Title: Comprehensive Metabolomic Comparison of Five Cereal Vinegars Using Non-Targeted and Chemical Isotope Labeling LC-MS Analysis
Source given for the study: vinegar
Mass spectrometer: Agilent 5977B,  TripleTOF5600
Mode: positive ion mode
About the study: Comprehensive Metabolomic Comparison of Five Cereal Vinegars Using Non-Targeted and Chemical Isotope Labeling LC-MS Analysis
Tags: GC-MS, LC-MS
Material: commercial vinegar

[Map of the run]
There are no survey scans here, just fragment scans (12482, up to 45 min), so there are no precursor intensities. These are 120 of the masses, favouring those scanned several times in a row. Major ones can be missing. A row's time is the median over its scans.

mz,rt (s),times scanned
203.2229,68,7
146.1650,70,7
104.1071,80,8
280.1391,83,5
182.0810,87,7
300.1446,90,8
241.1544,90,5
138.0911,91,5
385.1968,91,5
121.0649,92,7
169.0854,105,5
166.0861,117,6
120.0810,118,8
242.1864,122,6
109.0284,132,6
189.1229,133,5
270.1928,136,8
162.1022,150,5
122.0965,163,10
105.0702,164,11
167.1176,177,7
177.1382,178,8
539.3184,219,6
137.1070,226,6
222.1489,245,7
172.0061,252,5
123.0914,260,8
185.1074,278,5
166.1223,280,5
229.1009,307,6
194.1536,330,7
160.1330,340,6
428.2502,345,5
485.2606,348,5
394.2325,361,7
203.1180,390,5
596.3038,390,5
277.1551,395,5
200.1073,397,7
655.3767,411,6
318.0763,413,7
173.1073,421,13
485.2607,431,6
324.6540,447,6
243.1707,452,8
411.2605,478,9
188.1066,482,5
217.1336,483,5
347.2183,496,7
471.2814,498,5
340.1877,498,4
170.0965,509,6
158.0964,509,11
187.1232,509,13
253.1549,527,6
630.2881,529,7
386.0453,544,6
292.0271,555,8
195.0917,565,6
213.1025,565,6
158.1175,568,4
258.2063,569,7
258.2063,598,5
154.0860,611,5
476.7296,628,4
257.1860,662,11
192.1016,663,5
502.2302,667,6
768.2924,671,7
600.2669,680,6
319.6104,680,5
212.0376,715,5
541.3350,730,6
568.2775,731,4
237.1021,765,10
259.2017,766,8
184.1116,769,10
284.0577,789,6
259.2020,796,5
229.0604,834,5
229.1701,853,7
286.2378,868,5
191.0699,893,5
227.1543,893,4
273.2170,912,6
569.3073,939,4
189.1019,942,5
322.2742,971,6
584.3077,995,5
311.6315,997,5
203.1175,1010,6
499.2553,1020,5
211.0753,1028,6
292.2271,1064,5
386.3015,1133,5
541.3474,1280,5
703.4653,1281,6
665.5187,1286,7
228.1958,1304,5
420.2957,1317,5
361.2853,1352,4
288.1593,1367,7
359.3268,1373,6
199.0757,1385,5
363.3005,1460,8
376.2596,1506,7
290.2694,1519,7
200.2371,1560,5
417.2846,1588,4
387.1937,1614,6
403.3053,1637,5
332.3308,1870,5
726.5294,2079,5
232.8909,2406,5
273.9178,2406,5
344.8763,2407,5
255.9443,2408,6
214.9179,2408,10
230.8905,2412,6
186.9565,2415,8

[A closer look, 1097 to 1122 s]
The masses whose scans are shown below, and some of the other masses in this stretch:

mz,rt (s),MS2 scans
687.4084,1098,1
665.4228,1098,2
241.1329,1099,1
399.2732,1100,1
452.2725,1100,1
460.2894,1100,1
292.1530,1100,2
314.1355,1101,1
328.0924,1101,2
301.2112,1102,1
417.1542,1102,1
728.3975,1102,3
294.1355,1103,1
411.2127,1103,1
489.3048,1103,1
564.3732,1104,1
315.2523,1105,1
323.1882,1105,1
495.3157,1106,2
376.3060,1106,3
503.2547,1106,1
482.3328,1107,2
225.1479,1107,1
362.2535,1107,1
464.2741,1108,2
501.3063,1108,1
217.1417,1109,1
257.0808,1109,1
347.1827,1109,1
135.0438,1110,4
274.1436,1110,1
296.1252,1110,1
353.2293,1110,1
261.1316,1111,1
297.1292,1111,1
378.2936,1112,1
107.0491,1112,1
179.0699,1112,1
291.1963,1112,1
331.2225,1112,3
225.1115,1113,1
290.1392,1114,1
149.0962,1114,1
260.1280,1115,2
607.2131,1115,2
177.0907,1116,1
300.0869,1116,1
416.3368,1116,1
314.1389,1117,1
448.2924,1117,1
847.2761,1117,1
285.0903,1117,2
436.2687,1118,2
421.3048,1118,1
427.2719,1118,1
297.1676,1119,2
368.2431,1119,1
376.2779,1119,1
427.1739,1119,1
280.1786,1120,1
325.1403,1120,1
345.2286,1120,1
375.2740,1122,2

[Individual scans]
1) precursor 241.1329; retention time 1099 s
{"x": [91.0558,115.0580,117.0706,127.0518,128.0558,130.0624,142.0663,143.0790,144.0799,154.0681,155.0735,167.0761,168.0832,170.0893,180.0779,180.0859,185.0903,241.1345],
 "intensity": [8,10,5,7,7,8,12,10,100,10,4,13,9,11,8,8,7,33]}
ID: Likely formula C15H16N2O ([M+H]+, ion C15H17N2O+).

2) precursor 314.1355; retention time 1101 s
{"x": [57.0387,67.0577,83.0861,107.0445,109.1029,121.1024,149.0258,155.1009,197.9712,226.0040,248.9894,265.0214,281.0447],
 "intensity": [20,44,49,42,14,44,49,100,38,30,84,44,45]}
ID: Best ion formula, uncertain: C16H21NNaO4+. Another ion of the same compound would help confirm this.

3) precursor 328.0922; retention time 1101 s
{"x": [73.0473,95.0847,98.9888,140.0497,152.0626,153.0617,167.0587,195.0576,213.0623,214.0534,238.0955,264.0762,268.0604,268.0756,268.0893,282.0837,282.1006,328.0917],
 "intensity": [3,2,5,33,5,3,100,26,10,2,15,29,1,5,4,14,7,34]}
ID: Likely formula C16H13N3O5 ([M+H]+, ion C16H14N3O5+). Confidence 0.97.
Assigned peaks:
- 140.0497 C10H6N+
- 167.0587 C8H9NO3+•
- 264.0762 C15H10N3O2+ loss of CH2O2 + H2O
- 328.0917 C16H14N3O5+ precursor
Possible structures for C16H13N3O5 [M+H]+ (probability):
- O=C(O)CC(NC(=O)c1nccc2c1[nH]c1ccccc12)C(=O)O (in silico) 0.11
- O=C(O)CC(NC(=O)c1cc2c(cn1)[nH]c1ccccc12)C(=O)O (in silico) 0.04
- not listed 0.85

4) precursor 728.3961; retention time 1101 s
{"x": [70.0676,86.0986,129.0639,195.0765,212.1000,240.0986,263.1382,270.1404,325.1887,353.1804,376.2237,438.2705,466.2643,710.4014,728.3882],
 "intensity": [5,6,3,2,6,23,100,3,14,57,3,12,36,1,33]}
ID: Likely formula C36H53N7O9 ([M+H]+, ion C36H54N7O9+). Confidence 0.97. Likely class: Polypeptides.
Possible structures for C36H53N7O9 [M+H]+ (probability):
- CCC(C)C(NC(=O)C(CCC(N)=O)NC(=O)C1CCC(=O)N1)C(=O)NC(C(=O)N1CCCC1C(=O)NC(Cc1ccccc1)C(=O)O)C(C)CC (in silico) 0.10
- not listed 0.90

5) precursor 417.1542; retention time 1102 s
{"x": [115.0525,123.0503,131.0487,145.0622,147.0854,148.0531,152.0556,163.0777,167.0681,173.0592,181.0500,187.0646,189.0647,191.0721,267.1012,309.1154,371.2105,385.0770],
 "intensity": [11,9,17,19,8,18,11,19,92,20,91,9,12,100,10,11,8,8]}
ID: No formula scored well. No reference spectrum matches.

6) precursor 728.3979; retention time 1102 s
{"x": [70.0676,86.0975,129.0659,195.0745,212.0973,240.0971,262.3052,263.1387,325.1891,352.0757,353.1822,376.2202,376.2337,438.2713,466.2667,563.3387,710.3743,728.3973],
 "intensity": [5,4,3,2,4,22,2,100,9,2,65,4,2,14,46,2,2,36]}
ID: Likely formula C36H53N7O9 ([M+H]+, ion C36H54N7O9+). Confidence 0.97. Likely class: Polypeptides.
Assigned peaks:
- 263.1387 C14H19N2O3+
- 325.1891 C15H25N4O4+
- 376.2202 C15H30N5O6+
- 728.3973 C36H54N7O9+ precursor
Possible structures for C36H53N7O9 [M+H]+ (probability):
- CCC(C)C(NC(=O)C(CCC(N)=O)NC(=O)C1CCC(=O)N1)C(=O)NC(C(=O)N1CCCC1C(=O)NC(Cc1ccccc1)C(=O)O)C(C)CC (in silico) 0.10
- not listed 0.90

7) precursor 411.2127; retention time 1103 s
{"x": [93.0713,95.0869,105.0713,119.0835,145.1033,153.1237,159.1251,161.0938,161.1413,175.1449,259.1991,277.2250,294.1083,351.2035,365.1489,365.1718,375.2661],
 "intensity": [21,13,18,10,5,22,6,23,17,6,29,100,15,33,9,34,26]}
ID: Losses from the precursor: C2H6O to 365.1718. Small ions: 161.1413 C6H17N4O+, 105.0713 C8H9+, 95.0869 C7H11+, 93.0713 C7H9+. Ranked ion formulas (unconfirmed): C19H28N6NaO3+ 0.23. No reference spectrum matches.

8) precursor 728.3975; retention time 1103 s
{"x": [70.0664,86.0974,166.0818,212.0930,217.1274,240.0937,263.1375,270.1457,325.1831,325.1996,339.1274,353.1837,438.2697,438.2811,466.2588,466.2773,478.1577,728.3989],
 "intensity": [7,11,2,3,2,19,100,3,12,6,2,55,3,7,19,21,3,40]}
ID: Likely formula C36H53N7O9 ([M+H]+, ion C36H54N7O9+). Confidence 0.95. Likely class: Polypeptides.
Assigned peaks:
- 70.0664 C4H8N+
- 86.0974 C5H12N+
- 240.0937 C5H14N5O6+
- 325.1831 C10H25N6O6+
- 728.3989 C36H54N7O9+ precursor
Possible structures for C36H53N7O9 [M+H]+ (probability):
- CCC(C)C(NC(=O)C(CCC(N)=O)NC(=O)C1CCC(=O)N1)C(=O)NC(C(=O)N1CCCC1C(=O)NC(Cc1ccccc1)C(=O)O)C(C)CC (in silico) 0.10
- not listed 0.90

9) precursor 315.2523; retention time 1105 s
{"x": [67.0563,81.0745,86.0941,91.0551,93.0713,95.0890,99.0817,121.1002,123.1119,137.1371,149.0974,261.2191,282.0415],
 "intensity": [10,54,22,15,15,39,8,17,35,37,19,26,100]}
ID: Best ion formula, uncertain: C18H35O4+. Much of the strong signal is not assigned to this ion.

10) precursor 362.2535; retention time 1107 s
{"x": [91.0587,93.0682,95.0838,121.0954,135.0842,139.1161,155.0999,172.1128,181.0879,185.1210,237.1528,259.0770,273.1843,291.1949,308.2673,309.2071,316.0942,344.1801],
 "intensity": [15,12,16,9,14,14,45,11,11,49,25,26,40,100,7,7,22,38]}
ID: Best ion formula, uncertain: C18H36NO6+.

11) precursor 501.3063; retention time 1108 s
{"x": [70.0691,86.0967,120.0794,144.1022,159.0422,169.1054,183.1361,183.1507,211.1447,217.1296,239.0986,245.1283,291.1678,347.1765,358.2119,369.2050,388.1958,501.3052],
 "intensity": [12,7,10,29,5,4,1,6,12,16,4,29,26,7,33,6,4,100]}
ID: Likely formula C27H40N4O5 ([M+H]+, ion C27H41N4O5+). Confidence 0.92.
Assigned peaks:
- 86.0967 C5H12N+
- 144.1022 C7H14NO2+
- 159.0422 C8H5N3O+•
- 183.1507 C10H19N2O+
- 211.1447 C11H19N2O2+
- 217.1296 C8H17N4O3+
- 245.1283 C14H17N2O2+
- 291.1678 C11H23N4O5+
- 358.2119 C20H28N3O3+
- 369.2050 C23H29O4+
- 501.3052 C27H41N4O5+ precursor

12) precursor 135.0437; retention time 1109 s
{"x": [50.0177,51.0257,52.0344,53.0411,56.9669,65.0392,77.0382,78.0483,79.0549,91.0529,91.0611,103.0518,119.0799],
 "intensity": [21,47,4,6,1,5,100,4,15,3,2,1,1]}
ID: Likely formula C8H6O2 ([M+H]+, ion C8H7O2+). Confidence 0.80.
Assigned peaks:
- 65.0392 C5H5+ loss of C3H2O2
- 77.0382 C6H5+ loss of C2H2O2
- 79.0549 C6H7+ loss of C2O2

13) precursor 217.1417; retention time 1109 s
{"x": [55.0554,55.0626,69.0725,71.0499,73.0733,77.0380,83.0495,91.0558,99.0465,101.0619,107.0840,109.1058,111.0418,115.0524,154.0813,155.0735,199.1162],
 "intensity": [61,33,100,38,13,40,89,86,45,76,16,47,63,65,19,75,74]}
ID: Best ion formula, uncertain: C11H21O4+. This spectrum alone may not be enough to confirm it. Much of the strong signal is not assigned to this ion.

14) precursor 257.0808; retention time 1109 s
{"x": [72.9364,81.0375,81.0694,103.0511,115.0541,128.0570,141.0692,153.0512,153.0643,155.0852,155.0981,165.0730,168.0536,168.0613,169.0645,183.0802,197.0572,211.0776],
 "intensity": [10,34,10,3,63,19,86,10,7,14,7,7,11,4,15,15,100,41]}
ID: Best ion formula, uncertain: C15H13O4+. Another ion of the same compound would help confirm this.

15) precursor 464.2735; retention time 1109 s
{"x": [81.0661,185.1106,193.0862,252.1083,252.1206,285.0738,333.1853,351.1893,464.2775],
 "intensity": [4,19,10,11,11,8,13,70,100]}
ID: Best ion formula, uncertain: C22H39N3NaO6+. Confidence 0.57.
Assigned peaks:
- 193.0862 C11H13O3+
- 351.1893 C16H28N2NaO5+
- 464.2775 C22H39N3NaO6+ precursor

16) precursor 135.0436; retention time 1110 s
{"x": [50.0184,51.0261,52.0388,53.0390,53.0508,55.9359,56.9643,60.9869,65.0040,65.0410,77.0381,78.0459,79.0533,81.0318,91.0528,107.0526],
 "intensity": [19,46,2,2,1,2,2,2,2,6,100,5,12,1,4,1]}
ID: Likely formula C8H6O2 ([M+H]+, ion C8H7O2+). Confidence 0.80.
Assigned peaks:
- 77.0381 C6H5+ loss of C2H2O2

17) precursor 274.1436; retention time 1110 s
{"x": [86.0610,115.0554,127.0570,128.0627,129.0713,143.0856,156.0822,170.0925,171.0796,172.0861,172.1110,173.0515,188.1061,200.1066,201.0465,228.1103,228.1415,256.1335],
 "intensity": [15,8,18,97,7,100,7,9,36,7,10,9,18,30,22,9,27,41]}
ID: Likely formula C16H19NO3 ([M+H]+, ion C16H20NO3+). Confidence 0.94.
Assigned peaks:
- 86.0610 C4H8NO+
- 115.0554 C9H7+
- 128.0627 C10H8+•
- 129.0713 C10H9+
- 143.0856 C11H11+
- 156.0822 C11H10N+
- 200.1066 C13H14NO+ loss of C3H6O2
- 256.1335 C16H18NO2+ loss of H2O

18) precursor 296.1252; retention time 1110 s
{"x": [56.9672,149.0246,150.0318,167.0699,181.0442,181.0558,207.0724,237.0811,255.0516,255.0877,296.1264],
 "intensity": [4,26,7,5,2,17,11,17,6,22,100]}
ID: Comes out with scan 17, and together they fit one molecule, C16H19NO3, as [M+H]+ there and [M+Na]+ here. The ion is then C16H19NNaO3+.
Assigned peaks:
- 149.0246 C8H5O3+
- 150.0318 C9H5NNa+
- 167.0699 C9H11O3+
- 255.0877 C13H14NNaO3+•
- 296.1264 C16H19NNaO3+ precursor

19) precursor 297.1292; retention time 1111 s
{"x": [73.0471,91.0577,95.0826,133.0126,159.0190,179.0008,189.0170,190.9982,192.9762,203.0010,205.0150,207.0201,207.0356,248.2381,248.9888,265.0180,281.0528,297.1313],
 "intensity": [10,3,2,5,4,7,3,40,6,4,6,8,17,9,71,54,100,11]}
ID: Reads as siloxane background ion. Confidence 0.95.

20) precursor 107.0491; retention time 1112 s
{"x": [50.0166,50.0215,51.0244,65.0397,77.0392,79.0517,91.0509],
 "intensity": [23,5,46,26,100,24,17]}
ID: Best ion formula, uncertain: C7H7O+. This spectrum alone may not be enough to confirm it. Confidence 0.76.
Assigned peaks:
- 65.0397 C5H5+ loss of C2H2O
- 77.0392 C6H5+ loss of CH2O

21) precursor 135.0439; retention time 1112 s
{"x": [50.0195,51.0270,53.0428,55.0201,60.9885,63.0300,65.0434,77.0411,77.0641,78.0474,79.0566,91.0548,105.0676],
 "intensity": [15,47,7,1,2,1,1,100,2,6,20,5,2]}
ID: Best ion formula, uncertain: C8H7O2+. This spectrum alone may not be enough to confirm it. Much of the strong signal is not assigned to this ion.

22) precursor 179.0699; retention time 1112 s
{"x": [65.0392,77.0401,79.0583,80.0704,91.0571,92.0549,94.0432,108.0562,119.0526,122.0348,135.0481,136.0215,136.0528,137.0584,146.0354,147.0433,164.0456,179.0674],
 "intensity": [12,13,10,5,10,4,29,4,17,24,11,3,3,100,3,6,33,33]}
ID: Best ion formula, uncertain: C10H11O3+. This spectrum alone may not be enough to confirm it.

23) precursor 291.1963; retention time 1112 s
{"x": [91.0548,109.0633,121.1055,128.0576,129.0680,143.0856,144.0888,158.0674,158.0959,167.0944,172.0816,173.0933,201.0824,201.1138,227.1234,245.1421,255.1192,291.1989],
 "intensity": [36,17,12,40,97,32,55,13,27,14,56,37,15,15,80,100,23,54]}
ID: Small ions: 143.0856 C11H11+, 91.0548 C7H7+. No formula scored well. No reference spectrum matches.

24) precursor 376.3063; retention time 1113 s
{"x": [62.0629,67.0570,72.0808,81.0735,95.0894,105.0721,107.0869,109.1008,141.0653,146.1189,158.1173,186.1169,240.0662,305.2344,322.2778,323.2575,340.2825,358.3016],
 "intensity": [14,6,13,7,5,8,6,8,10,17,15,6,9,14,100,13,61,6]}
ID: Composition C20H42NO5+; not identified further.

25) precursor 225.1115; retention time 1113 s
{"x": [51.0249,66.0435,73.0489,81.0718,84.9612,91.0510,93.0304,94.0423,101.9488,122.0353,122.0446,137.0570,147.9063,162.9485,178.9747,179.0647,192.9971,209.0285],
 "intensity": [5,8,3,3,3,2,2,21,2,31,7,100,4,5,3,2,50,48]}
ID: Best ion formula, uncertain: C12H17O4+. Another ion of the same compound would help confirm this. Much of the strong signal is not assigned to this ion.

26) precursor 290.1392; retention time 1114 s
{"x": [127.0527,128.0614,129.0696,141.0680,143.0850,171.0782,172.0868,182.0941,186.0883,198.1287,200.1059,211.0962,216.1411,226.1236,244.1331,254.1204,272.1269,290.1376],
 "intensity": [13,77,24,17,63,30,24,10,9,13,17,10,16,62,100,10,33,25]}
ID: Likely formula C16H19NO4 ([M+H]+, ion C16H20NO4+). Confidence 0.95.
Assigned peaks:
- 128.0614 C10H8+•
- 129.0696 C10H9+
- 143.0850 C11H11+
- 182.0941 C10H14O3+•
- 198.1287 C14H16N+ loss of C2H4O4
- 211.0962 C11H15O4+ loss of C5H5N
- 226.1236 C15H16NO+ loss of CH2O2 + H2O
- 244.1331 C15H18NO2+ loss of CH2O2
- 272.1269 C16H18NO3+ loss of H2O
- 290.1376 C16H20NO4+ precursor

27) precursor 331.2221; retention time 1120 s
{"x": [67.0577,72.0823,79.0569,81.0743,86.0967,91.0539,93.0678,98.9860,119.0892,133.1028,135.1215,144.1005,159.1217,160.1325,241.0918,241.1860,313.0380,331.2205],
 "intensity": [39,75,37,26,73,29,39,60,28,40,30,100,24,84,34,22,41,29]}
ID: Composition C16H31N2O5+; not identified further. A better scan would help confirm this. Much of the strong signal is not assigned to this ion.

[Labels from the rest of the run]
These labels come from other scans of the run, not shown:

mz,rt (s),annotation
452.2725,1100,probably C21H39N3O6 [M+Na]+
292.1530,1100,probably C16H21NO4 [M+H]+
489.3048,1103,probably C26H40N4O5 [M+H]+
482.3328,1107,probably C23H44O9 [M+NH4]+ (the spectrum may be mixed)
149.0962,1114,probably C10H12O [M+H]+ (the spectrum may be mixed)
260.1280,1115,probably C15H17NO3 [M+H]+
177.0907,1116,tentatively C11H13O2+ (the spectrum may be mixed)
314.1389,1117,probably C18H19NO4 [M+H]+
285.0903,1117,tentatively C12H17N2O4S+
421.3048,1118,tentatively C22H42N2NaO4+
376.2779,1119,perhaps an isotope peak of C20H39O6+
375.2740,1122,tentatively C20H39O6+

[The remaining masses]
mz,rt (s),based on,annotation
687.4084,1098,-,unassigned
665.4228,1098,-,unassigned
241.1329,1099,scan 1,probably C15H16N2O [M+H]+
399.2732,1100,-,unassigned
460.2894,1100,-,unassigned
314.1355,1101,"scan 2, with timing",probably [M+Na]+ of the molecule that gives 292.1530 (C16H21NO4)
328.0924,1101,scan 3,probably C16H13N3O5 [M+H]+
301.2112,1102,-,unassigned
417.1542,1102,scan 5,unassigned
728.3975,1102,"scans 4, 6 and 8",probably C36H53N7O9 [M+H]+
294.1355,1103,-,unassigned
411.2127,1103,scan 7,unassigned
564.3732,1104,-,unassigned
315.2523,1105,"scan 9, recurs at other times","tentatively C18H35O4+ (the spectrum may be mixed) (perhaps background, or a peak's tail)"
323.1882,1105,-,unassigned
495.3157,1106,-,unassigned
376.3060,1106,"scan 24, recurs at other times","probably C20H42NO5+ (perhaps background, or a peak's tail)"
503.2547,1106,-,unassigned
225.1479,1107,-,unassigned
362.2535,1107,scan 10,tentatively C18H36NO6+
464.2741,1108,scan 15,tentatively C22H39N3NaO6+
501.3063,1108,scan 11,probably C27H40N4O5 [M+H]+
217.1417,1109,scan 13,tentatively C11H21O4+ (the spectrum may be mixed)
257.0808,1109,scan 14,tentatively C15H13O4+
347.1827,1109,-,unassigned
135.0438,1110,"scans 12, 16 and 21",probably C8H6O2 [M+H]+
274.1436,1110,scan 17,probably C16H19NO3 [M+H]+
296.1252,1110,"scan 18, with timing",probably [M+Na]+ of the molecule that gives 274.1436 (C16H19NO3)
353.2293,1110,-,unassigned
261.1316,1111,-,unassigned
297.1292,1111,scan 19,probably a siloxane background ion
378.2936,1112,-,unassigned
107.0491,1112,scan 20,tentatively C7H7O+
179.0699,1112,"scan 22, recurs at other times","tentatively C10H11O3+ (perhaps background, or a peak's tail)"
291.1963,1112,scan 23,unassigned
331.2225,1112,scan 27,probably C16H31N2O5+ (the spectrum may be mixed)
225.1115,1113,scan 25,tentatively C12H17O4+ (the spectrum may be mixed)
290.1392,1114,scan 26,probably C16H19NO4 [M+H]+
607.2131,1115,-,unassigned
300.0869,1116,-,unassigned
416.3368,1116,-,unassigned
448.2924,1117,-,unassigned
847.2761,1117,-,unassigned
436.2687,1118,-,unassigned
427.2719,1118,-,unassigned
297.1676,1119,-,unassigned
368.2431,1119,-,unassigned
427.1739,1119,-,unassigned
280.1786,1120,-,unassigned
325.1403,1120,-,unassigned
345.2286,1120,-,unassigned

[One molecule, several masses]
- At 1100 s, 2 masses probably come from one molecule, C16H21NO4: 292.1530 [M+H]+ and 314.1355 [M+Na]+.
- At 1110 s, 2 masses probably come from one molecule, C16H19NO3: 274.1436 [M+H]+ and 296.1252 [M+Na]+.